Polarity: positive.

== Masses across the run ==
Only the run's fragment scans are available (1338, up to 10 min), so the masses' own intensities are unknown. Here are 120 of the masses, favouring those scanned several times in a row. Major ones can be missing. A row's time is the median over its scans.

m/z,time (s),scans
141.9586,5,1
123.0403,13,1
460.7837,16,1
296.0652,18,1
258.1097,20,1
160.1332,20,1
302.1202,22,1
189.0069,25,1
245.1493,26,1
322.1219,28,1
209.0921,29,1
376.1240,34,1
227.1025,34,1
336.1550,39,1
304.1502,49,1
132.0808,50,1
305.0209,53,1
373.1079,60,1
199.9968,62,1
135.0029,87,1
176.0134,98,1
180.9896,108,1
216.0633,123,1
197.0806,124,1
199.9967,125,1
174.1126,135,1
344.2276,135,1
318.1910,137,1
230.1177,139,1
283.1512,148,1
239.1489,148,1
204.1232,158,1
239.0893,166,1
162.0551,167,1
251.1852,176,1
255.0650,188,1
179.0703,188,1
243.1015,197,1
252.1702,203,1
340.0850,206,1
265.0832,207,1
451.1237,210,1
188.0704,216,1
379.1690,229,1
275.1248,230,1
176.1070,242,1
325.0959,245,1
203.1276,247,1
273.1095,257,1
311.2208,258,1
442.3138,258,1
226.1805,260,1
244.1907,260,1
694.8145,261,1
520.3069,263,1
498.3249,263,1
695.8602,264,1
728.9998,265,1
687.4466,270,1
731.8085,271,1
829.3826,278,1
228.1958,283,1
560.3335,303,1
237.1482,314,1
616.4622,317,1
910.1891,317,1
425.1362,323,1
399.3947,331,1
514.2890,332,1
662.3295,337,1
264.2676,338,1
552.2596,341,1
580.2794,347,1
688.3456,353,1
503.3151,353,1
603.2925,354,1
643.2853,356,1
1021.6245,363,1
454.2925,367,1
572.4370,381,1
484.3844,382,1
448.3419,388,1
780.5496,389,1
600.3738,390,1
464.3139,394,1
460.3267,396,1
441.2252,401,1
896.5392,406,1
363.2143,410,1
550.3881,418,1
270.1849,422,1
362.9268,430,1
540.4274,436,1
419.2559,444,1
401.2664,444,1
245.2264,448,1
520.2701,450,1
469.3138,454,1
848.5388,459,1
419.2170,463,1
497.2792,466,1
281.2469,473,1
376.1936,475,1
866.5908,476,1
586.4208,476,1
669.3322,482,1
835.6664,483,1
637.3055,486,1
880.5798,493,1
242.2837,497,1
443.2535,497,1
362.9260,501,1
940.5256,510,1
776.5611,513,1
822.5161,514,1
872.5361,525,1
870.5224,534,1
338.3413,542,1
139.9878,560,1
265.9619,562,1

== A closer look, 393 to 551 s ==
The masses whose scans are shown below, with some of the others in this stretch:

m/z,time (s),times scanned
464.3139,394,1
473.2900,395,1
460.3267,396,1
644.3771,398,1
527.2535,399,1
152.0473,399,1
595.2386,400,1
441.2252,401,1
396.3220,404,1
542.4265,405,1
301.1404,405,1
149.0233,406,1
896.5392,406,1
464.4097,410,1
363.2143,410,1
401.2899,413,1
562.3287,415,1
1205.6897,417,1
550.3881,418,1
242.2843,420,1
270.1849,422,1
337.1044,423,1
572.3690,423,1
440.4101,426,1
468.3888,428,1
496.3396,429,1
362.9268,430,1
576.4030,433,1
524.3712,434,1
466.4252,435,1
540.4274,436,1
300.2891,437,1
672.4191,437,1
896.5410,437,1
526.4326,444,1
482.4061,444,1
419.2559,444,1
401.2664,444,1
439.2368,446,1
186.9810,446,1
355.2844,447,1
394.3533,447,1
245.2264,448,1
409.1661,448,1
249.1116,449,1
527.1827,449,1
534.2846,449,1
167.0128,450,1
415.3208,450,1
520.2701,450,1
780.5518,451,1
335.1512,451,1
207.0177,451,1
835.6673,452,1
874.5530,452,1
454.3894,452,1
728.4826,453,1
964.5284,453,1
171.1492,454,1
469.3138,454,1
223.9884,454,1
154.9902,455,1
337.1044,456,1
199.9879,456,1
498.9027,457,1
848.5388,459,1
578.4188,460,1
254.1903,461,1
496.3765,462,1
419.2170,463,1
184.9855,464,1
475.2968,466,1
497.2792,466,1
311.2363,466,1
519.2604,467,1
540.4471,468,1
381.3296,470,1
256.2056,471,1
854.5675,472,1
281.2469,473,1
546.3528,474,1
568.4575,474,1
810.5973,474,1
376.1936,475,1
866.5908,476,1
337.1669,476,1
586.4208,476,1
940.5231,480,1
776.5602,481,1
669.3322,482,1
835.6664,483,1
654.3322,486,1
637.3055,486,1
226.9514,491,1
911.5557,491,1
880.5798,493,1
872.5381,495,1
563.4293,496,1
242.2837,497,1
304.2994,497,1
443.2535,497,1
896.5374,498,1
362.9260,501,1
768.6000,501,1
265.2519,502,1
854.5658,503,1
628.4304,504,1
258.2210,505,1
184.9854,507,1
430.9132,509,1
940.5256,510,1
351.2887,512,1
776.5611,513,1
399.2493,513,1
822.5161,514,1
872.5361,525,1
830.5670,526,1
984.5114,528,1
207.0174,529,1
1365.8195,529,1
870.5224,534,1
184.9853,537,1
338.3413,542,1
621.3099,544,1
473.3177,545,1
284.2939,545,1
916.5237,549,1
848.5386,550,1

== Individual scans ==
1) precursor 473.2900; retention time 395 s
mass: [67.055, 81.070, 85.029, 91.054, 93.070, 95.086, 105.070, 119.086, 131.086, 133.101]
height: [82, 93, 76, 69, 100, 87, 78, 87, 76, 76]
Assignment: Ranked ion formulas (unconfirmed): C28H41O6+, score 0.89. Assuming C28H41O6+: fragment formulas: 133.101 C10H13+, 131.086 C10H11+, 119.086 C9H11+, 105.070 C8H9+, 95.086 C7H11+, 93.070 C7H9+, 91.054 C7H7+, 85.029 C4H5O2+, 81.070 C6H9+, 67.055 C5H7+. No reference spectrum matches.

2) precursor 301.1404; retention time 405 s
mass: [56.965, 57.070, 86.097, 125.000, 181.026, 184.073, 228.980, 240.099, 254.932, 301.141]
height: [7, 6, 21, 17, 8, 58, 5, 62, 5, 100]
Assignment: Low-mass fragments fit 86.097 C5H12N+, 57.070 C4H9+. No formula scored well. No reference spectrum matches.

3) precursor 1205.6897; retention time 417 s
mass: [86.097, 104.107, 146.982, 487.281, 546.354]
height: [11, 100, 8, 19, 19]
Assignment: Low-mass fragments fit 104.107 C5H14NO+, 86.097 C5H12N+. Commonly read as 104.107 (choline), though other structures fit. No formula scored well. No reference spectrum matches.

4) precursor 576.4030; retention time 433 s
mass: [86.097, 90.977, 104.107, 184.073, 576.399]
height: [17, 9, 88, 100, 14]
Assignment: lysophosphatidylcholine; LPC 22:2; C30H58NO7P; [M+H]+.
Peaks:
86.097 C5H12N+
104.107 C5H14NO+
184.073 C5H15NO4P+
576.399 C30H59NO7P+ (precursor)

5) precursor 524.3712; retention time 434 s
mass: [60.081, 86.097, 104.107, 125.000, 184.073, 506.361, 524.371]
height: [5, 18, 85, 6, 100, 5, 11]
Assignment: [M+H]+ of LPC 18:0, C26H54NO7P (rule-based lipid annotation).
Peaks:
60.081 C3H10N+
86.097 C5H12N+
104.107 C5H14NO+
125.000 C2H6O4P+
184.073 C5H15NO4P+
506.361 C26H53NO6P+ (H2O lost)
524.371 C26H55NO7P+ (precursor)

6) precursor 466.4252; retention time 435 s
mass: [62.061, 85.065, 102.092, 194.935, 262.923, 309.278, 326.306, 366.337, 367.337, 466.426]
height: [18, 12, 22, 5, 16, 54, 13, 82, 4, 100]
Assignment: Ion C29H56NO3+, likely [M+H]+ of C29H55NO3; structure open.
Structure candidates for C29H55NO3 [M+H]+, most likely first:
CCCCCCCCC=CCCCCCCCC(=O)OCCN1C(C)(C)CC(O)CC1(C)C (in silico): 18%
none of these: 82%
Peaks:
62.061 C2H8NO+
85.065 C5H9O+
102.092 C5H12NO+
309.278 C20H37O2+
326.306 C20H40NO2+
366.337 C23H44NO2+
367.337 C27H43+
466.426 C29H56NO3+ (precursor)

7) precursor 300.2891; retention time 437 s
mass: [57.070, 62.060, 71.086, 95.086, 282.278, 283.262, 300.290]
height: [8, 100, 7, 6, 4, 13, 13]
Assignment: Neutral formula C18H37NO2 ([M+H]+); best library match Palmitoylethanolamide, SMILES CCCCCCCCCCCCCCCC(=O)NCCO. Shorthand NAE 16:0. Chain, branch and double-bond positions are not determined.
Peaks:
57.070 C4H9+
62.060 C2H8NO+
71.086 C5H11+
95.086 C7H11+
282.278 C18H36NO+ (H2O lost)
283.262 C18H35O2+ (NH3 lost)
300.290 C18H38NO2+ (precursor)

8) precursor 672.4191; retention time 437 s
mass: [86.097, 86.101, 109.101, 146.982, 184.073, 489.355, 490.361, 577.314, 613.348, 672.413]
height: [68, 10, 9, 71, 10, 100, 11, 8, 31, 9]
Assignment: [M+Na]+ of PC 25:1;O, C33H64NO9P.
Peaks:
86.097 C5H12N+
109.101 C8H13+
146.982 C2H5NaO4P+
489.355 C28H50NaO5+
613.348 C30H55NaO9P+ (C3H9N lost)

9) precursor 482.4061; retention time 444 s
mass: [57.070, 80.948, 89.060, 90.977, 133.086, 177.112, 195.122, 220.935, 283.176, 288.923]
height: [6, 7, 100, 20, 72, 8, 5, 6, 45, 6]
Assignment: Ion C25H56NO7+, likely [M+NH4]+ of C25H52O7; structure open.
Structure candidates for C25H52O7 [M+NH4]+, most likely first:
CCCCCCCCCCCCCOCCOCCOCCOCCOCCOCCO: 23%
CCCCCCCCCCCC(C)OCCOCCOCCOCCOCCOCCO (in silico): 9%
none of these: 68%
Peaks:
57.070 C4H9+
195.122 C8H19O5+
283.176 C12H27O7+

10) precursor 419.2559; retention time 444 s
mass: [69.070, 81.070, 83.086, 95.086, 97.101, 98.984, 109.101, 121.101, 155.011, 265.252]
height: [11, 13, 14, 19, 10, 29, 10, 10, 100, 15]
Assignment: [M+H]+ of C21H39O6P; a weak lead is CPA(18:1(9Z)/0:0), CCCCCCCCC=CCCCCCCCC(=O)OCC1COP(=O)(O)O1 or something close to it.
Peaks:
69.070 C5H9+
81.070 C6H9+
83.086 C6H11+
95.086 C7H11+
97.101 C7H13+
98.984 H4O4P+
109.101 C8H13+
121.101 C9H13+
155.011 C3H8O5P+
265.252 C18H33O+

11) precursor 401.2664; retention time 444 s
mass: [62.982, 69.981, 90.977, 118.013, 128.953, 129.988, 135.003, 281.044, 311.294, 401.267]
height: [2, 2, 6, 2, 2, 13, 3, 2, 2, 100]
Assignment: The ion is C23H38NaO4+. This ion alone may not settle the call.

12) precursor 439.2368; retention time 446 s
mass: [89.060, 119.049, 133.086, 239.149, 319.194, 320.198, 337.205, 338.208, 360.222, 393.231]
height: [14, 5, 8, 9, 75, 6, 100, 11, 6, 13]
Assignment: Mass differences fit CH2O2 to 393.231. Low-mass fragments fit 133.086 C6H13O3+, 89.060 C4H9O2+. Ranked ion formulas (unconfirmed): C21H35N4O4S+, score 0.23. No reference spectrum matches.

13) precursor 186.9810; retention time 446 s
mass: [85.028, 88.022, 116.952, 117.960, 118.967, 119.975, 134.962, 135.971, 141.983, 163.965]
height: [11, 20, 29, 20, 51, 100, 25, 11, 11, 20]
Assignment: Reads as inorganic or metal-containing ion.

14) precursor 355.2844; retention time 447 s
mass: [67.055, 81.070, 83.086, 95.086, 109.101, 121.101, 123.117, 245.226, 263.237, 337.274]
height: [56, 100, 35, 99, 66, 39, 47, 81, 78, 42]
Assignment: Ion C21H39O4+, likely [M+H]+ of C21H38O4; structure open.
Peaks:
67.055 C5H7+
81.070 C6H9+
83.086 C6H11+
95.086 C7H11+
109.101 C8H13+
121.101 C9H13+
123.117 C9H15+
245.226 C18H29+
263.237 C18H31O+ (C3H8O3 lost)
337.274 C21H37O3+ (H2O lost)

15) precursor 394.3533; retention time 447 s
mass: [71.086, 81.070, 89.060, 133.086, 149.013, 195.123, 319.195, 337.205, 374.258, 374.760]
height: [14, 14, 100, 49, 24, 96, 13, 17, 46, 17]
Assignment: Ion C21H48NO5+, likely [M+NH4]+ of C21H44O5; structure open. A better scan would help confirm this.
Structure candidates for C21H44O5 [M+NH4]+, most likely first:
2-[2-[2-(2-tridecoxyethoxy)ethoxy]ethoxy]ethanol, CCCCCCCCCCCCCOCCOCCOCCOCCO: 12%
2-[2-[2-(2-tridecan-7-yloxyethoxy)ethoxy]ethoxy]ethanol, CCCCCCC(CCCCCC)OCCOCCOCCOCCO: 6%
CCCCCCCCCCCC(C)OCCOCCOCCOCCO (in silico): 4%
none of these: 78%
Peaks:
71.086 C5H11+
81.070 C6H9+
195.123 C8H19O5+

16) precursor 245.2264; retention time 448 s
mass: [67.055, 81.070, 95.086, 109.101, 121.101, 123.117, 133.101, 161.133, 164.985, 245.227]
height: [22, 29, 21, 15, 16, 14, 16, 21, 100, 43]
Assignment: The ion is C18H29+.
Peaks:
67.055 C5H7+
81.070 C6H9+
95.086 C7H11+
109.101 C8H13+
121.101 C9H13+
123.117 C9H15+
133.101 C10H13+
161.133 C12H17+ (C6H12 lost)
245.227 C18H29+ (precursor)

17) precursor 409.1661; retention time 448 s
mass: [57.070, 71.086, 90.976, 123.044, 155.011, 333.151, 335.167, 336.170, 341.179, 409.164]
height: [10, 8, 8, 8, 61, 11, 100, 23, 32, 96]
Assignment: Low-mass fragments fit 123.044 C7H7O2+, 71.086 C5H11+, 57.070 C4H9+. No formula scored well. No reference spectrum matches.

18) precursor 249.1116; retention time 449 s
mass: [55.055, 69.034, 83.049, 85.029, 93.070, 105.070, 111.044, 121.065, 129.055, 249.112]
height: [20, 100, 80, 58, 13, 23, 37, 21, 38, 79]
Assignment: Ranked ion formulas (unconfirmed): C14H17O4+, score 0.82. Assuming C14H17O4+: fragment formulas: 129.055 C6H9O3+, 121.065 C8H9O+, 111.044 C6H7O2+, 105.070 C8H9+, 93.070 C7H9+, 85.029 C4H5O2+, 83.049 C5H7O+, 69.034 C4H5O+, 55.055 C4H7+. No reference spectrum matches.

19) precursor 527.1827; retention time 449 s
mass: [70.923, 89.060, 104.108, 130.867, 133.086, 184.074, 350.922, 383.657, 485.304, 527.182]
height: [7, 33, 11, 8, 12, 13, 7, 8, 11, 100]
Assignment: Low-mass fragments fit 133.086 C6H13O3+, 104.108 C5H14NO+, 89.060 C4H9O2+. Commonly read as 133.086 (polyethylene glycol unit), 104.108 (choline), 89.060 (polyethylene glycol unit), though other structures fit. No formula scored well. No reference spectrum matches.

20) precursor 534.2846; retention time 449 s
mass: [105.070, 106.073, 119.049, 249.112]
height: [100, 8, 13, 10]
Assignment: Low-mass fragments fit 105.070 C8H9+. Ranked ion formulas (unconfirmed): C24H44N3O8S+, score 0.14. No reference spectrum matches.

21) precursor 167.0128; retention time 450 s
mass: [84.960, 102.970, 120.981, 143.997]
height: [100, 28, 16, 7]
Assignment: Reads as inorganic or metal-containing ion.

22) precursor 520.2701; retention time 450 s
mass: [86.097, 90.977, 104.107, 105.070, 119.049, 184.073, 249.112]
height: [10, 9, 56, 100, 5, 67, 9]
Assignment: Low-mass fragments fit 105.070 C8H9+, 104.107 C5H14NO+, 86.097 C5H12N+. Commonly read as 104.107 (choline), though other structures fit. Ranked ion formulas (unconfirmed): C31H38NO6+, score 0.46. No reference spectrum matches.

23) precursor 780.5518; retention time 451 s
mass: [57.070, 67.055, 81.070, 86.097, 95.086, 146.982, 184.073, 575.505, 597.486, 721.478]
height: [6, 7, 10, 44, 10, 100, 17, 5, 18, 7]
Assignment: Ion C42H80NNaO8P+, likely [M+Na]+ of C42H80NO8P; structure open.
Peaks:
57.070 C4H9+
67.055 C5H7+
81.070 C6H9+
86.097 C5H12N+
95.086 C7H11+
146.982 C2H5NaO4P+
575.505 C37H67O4+
721.478 C39H71NaO8P+ (C3H9N lost)

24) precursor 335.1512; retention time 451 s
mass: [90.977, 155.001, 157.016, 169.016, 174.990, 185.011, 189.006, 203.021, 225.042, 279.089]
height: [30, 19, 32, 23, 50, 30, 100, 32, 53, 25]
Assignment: Likely nickel adduct ion: NiC16H27N3O+. A better scan would help confirm this.

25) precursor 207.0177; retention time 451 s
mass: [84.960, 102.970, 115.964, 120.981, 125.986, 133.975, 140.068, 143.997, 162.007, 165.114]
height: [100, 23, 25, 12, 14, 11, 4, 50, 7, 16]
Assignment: Reads as inorganic or metal-containing ion.

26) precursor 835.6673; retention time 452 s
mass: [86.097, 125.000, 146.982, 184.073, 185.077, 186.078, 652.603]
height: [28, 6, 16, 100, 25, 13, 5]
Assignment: Tentative composition C47H93N2NaO6P+.
Peaks:
86.097 C5H12N+
146.982 C2H5NaO4P+
652.603 C44H78NO2+

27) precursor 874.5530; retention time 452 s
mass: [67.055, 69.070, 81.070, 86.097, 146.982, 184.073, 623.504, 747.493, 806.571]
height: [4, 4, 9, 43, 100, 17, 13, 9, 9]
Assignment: Low-mass fragments fit 86.097 C5H12N+, 81.070 C6H9+. No formula scored well. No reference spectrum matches.

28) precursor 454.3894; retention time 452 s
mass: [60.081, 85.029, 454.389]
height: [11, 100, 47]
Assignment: Tentative composition C27H52NO4+.
Peaks:
60.081 C3H10N+
85.029 C4H5O2+
454.389 C27H52NO4+ (precursor)

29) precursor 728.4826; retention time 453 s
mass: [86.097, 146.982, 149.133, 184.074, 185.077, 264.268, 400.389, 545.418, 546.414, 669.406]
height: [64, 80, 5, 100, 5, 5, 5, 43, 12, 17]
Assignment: Tentative composition C37H72NNaO9P+.
Peaks:
86.097 C5H12N+
146.982 C2H5NaO4P+
149.133 C11H17+
546.414 C31H57NNaO5+

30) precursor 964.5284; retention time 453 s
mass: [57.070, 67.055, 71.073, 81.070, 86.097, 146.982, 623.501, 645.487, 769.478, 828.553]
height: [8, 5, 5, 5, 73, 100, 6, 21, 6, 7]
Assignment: Low-mass fragments fit 86.097 C5H12N+, 81.070 C6H9+, 57.070 C4H9+. Commonly read as 86.097 (leucine or isoleucine immonium), though other structures fit. No formula scored well. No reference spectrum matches.

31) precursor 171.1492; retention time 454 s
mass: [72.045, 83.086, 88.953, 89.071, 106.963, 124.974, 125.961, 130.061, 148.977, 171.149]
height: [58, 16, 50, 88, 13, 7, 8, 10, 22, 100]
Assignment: Ion C9H19N2O+, likely [M+H]+ of C9H18N2O; structure open.
Structure candidates for C9H18N2O [M+H]+, most likely first:
3-Cyclohexyl-1,1-dimethylurea, CN(C)C(=O)NC1CCCCC1: 31%
1-Cyclohexyl-3-ethylurea, CCNC(=O)NC1CCCCC1: 4%
none of these: 65%
Peaks:
72.045 C3H6NO+ (C6H13N lost)
83.086 C6H11+ (C3H8N2O lost)
89.071 C3H9N2O+ (C6H10 lost)
171.149 C9H19N2O+ (precursor)

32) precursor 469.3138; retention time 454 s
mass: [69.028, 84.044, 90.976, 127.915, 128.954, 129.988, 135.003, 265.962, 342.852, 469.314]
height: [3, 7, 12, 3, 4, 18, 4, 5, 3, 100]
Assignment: The ion is C24H46NaO7+. This ion alone may not settle the call.

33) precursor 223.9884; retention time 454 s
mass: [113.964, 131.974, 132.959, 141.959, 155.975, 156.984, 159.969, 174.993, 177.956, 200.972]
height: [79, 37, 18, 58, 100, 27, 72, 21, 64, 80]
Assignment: Reads as inorganic or metal-containing ion.

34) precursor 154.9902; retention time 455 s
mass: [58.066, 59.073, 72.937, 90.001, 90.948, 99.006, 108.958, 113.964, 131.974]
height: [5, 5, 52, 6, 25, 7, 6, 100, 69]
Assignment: Reads as inorganic or metal-containing ion.

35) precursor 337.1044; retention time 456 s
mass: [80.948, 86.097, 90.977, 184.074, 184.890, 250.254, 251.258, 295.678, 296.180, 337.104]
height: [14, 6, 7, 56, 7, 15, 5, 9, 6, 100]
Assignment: Low-mass fragments fit 86.097 C5H12N+. No formula scored well. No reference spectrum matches.

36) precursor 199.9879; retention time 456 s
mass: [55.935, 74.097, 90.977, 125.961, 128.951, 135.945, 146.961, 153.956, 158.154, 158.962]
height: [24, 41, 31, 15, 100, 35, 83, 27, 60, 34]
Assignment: Reads as inorganic or metal-containing ion.

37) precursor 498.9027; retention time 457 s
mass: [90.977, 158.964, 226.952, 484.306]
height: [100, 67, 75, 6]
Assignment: Reads as salt cluster ion.

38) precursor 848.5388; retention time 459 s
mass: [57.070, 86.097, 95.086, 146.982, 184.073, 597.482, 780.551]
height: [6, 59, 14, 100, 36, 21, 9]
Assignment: Low-mass fragments fit 95.086 C7H11+, 86.097 C5H12N+, 57.070 C4H9+. No formula scored well. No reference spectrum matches.

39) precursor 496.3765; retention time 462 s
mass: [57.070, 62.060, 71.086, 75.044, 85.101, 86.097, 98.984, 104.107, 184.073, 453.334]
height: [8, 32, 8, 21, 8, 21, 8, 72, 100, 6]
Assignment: A weak lead: LPC O-17:0, C25H54NO6P, [M+H]+.
Peaks:
57.070 C4H9+
62.060 C2H8NO+
71.086 C5H11+
75.044 C3H7O2+
85.101 C6H13+
86.097 C5H12N+
98.984 H4O4P+
104.107 C5H14NO+
184.073 C5H15NO4P+
453.334 C23H50O6P+ (C2H5N lost)

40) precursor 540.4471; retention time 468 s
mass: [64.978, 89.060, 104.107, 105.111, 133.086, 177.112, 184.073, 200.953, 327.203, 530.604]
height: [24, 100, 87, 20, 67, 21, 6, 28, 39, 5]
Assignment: The ion is C28H62NO8+. Likely class: Organooxygen compounds. A better scan would help confirm this.

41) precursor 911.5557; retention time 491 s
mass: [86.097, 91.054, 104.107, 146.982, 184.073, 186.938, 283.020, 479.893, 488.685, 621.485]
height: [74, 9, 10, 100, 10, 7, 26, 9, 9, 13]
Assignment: Low-mass fragments fit 104.107 C5H14NO+, 91.054 C7H7+, 86.097 C5H12N+. No formula scored well. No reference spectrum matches.

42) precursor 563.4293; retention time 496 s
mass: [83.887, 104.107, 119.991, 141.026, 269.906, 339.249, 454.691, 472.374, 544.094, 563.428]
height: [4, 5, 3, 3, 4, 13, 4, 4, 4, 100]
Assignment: Low-mass fragments fit 104.107 C5H14NO+. Commonly read as 104.107 (choline), though other structures fit. No formula scored well. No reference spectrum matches.

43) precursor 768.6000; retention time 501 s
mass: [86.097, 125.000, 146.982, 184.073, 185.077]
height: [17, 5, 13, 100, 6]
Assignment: Tentative composition C41H84N3NaO6P+. This ion alone may not settle the call.
Peaks:
86.097 C5H12N+
146.982 C2H5NaO4P+

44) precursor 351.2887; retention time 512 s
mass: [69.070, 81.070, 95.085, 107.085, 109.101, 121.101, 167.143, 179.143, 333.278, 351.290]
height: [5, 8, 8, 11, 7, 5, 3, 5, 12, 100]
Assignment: [M+H]+ of C22H38O3; a weak lead is 3,4-Dimethyl-5-pentyl-2-furanundecanoic acid, CCCCCc1oc(CCCCCCCCCCC(=O)O)c(C)c1C or something close to it.
Peaks:
69.070 C5H9+
81.070 C6H9+
95.085 C7H11+
107.085 C8H11+
109.101 C8H13+
121.101 C9H13+
167.143 C11H19O+
179.143 C12H19O+
333.278 C22H37O2+ (H2O lost)
351.290 C22H39O3+ (precursor)

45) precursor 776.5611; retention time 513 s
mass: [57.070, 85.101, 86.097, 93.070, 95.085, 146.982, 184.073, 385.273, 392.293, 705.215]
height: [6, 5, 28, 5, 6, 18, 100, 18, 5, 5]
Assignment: Low-mass fragments fit 95.085 C7H11+, 86.097 C5H12N+, 57.070 C4H9+. No formula scored well. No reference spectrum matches.

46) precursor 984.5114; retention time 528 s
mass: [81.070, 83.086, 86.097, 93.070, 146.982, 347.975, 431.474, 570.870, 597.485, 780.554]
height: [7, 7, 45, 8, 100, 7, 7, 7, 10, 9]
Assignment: Low-mass fragments fit 93.070 C7H9+, 86.097 C5H12N+, 83.086 C6H11+, 81.070 C6H9+. Commonly read as 86.097 (leucine or isoleucine immonium), though other structures fit. No formula scored well. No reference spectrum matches.

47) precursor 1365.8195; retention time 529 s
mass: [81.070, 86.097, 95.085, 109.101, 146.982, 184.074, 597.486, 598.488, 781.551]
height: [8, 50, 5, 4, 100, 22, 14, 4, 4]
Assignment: Low-mass fragments fit 86.097 C5H12N+, 81.070 C6H9+. No formula scored well. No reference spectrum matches.

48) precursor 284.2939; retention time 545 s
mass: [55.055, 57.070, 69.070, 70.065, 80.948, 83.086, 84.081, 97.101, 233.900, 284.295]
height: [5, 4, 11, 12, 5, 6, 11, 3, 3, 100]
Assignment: Ion C18H38NO+, likely [M+H]+ of C18H37NO; structure open.
Structure candidates for C18H37NO [M+H]+, most likely first:
N-octadecylidenehydroxylamine, CCCCCCCCCCCCCCCCCC=NO: 18%
none of these: 82%
Peaks:
55.055 C4H7+
57.070 C4H9+
69.070 C5H9+
70.065 C4H8N+
83.086 C6H11+
84.081 C5H10N+
97.101 C7H13+
284.295 C18H38NO+ (precursor)

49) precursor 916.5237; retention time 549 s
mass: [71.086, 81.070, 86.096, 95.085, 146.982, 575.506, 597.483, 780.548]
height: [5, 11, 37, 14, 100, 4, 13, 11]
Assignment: Low-mass fragments fit 95.085 C7H11+, 86.096 C5H12N+, 81.070 C6H9+, 71.086 C5H11+. Commonly read as 86.096 (leucine or isoleucine immonium), though other structures fit. No formula scored well. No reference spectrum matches.

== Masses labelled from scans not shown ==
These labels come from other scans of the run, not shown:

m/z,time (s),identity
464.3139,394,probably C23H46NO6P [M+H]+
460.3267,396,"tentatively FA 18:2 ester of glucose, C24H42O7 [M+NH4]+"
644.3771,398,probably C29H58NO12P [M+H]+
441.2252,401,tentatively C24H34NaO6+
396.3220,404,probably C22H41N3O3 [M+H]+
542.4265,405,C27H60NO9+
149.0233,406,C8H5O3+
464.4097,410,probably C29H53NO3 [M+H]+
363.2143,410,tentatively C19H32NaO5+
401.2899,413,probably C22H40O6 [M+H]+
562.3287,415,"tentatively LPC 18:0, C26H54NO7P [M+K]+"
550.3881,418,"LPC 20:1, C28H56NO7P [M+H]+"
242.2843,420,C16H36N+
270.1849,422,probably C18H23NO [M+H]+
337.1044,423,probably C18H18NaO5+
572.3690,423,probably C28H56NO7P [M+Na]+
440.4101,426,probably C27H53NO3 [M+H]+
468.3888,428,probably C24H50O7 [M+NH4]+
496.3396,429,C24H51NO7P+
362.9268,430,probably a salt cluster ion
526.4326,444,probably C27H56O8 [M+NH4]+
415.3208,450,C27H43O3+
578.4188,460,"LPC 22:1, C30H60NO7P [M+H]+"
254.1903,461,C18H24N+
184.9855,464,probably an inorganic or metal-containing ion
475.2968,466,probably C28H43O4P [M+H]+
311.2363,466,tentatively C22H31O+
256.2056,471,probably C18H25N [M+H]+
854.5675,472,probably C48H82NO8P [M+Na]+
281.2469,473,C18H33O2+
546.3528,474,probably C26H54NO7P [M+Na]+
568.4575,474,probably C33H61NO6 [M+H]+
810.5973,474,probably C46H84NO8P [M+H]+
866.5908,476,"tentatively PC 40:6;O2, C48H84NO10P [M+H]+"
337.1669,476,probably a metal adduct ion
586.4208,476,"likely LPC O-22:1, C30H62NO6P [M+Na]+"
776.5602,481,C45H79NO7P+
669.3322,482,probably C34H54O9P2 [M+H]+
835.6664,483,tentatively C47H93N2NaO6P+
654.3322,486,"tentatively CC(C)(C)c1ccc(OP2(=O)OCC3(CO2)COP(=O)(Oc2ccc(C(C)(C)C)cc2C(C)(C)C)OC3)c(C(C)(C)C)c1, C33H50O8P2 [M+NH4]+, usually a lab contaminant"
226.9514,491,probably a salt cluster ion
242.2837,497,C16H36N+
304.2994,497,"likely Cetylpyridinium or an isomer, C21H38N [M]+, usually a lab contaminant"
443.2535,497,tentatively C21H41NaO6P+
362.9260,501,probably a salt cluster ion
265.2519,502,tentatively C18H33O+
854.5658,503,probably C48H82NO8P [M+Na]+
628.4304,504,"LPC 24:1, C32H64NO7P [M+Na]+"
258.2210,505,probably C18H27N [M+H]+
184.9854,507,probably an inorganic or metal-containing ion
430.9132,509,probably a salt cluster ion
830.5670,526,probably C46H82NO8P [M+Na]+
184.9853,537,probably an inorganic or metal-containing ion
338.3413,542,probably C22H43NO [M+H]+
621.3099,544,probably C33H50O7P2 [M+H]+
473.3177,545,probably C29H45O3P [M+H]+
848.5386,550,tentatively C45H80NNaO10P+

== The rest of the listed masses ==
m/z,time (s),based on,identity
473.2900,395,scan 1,unlabelled
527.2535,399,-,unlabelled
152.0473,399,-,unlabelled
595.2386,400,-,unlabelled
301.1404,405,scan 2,unlabelled
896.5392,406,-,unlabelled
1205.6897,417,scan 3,unlabelled
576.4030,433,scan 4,"LPC 22:2, C30H58NO7P [M+H]+"
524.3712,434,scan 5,"LPC 18:0, C26H54NO7P [M+H]+"
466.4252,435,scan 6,probably C29H55NO3 [M+H]+
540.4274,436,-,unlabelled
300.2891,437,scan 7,"putatively Palmitoylethanolamide or an isomer, C18H37NO2 [M+H]+"
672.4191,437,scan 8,"PC 25:1;O, C33H64NO9P [M+Na]+"
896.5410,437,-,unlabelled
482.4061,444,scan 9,probably C25H52O7 [M+NH4]+
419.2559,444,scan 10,"tentatively CPA(18:1(9Z)/0:0) or an isomer, C21H39O6P [M+H]+"
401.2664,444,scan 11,probably C23H38NaO4+
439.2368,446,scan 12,unlabelled
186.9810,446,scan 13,probably an inorganic or metal-containing ion
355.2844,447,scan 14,probably C21H38O4 [M+H]+
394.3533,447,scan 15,probably C21H44O5 [M+NH4]+
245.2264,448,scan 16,C18H29+
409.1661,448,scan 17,unlabelled
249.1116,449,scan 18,unlabelled
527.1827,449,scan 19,unlabelled
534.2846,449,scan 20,unlabelled
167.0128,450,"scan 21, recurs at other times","probably an inorganic or metal-containing ion (perhaps background, or a peak's tail)"
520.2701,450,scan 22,unlabelled
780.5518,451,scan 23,probably C42H80NO8P [M+Na]+
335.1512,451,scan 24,probably a nickel adduct ion
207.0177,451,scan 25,probably an inorganic or metal-containing ion
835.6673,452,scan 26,tentatively C47H93N2NaO6P+
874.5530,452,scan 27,unlabelled
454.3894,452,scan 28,tentatively C27H52NO4+
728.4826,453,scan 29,tentatively C37H72NNaO9P+
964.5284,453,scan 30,unlabelled
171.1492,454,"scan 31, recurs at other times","probably C9H18N2O [M+H]+ (perhaps background, or a peak's tail)"
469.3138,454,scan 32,probably C24H46NaO7+
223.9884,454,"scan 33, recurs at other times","probably an inorganic or metal-containing ion (perhaps background, or a peak's tail)"
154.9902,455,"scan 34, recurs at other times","probably an inorganic or metal-containing ion (perhaps background, or a peak's tail)"
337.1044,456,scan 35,unlabelled
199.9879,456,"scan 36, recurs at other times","probably an inorganic or metal-containing ion (perhaps background, or a peak's tail)"
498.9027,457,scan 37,probably a salt cluster ion
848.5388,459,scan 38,unlabelled
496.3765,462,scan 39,"tentatively LPC O-17:0, C25H54NO6P [M+H]+"
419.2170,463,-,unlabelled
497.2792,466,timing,probably [M+Na]+ of the molecule that gives 475.2968 (C28H43O4P)
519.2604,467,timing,probably [M+2Na-H]+ of the molecule that gives 475.2968 (C28H43O4P)
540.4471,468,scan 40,probably C28H62NO8+
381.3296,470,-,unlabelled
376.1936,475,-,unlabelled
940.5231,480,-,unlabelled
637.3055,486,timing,"probably [M+H]+ of the molecule that gives 654.3322 (C33H50O8P2), usually a lab contaminant"
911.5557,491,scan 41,unlabelled
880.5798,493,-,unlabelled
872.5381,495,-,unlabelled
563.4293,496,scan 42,unlabelled
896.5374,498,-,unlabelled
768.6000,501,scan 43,tentatively C41H84N3NaO6P+
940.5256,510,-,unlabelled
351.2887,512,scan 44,"tentatively 3,4-Dimethyl-5-pentyl-2-furanundecanoic acid or an isomer, C22H38O3 [M+H]+"
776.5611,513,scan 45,unlabelled
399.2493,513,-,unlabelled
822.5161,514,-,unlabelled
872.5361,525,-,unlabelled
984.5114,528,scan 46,unlabelled
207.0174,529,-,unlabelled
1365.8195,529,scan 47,unlabelled
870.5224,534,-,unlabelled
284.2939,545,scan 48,probably C18H37NO [M+H]+
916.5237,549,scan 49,unlabelled

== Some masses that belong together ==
- At 466 s, 3 masses probably come from one molecule, C28H43O4P: 475.2968 [M+H]+, 497.2792 [M+Na]+ and 519.2604 [M+2Na-H]+.
- At 486 s, 2 masses probably come from one molecule, tentatively CC(C)(C)c1ccc(OP2(=O)OCC3(CO2)COP(=O)(Oc2ccc(C(C)(C)C)cc2C(C)(C)C)OC3)c(C(C)(C)C)c1 (C33H50O8P2), usually a lab contaminant: 654.3322 [M+NH4]+ and 637.3055 [M+H]+.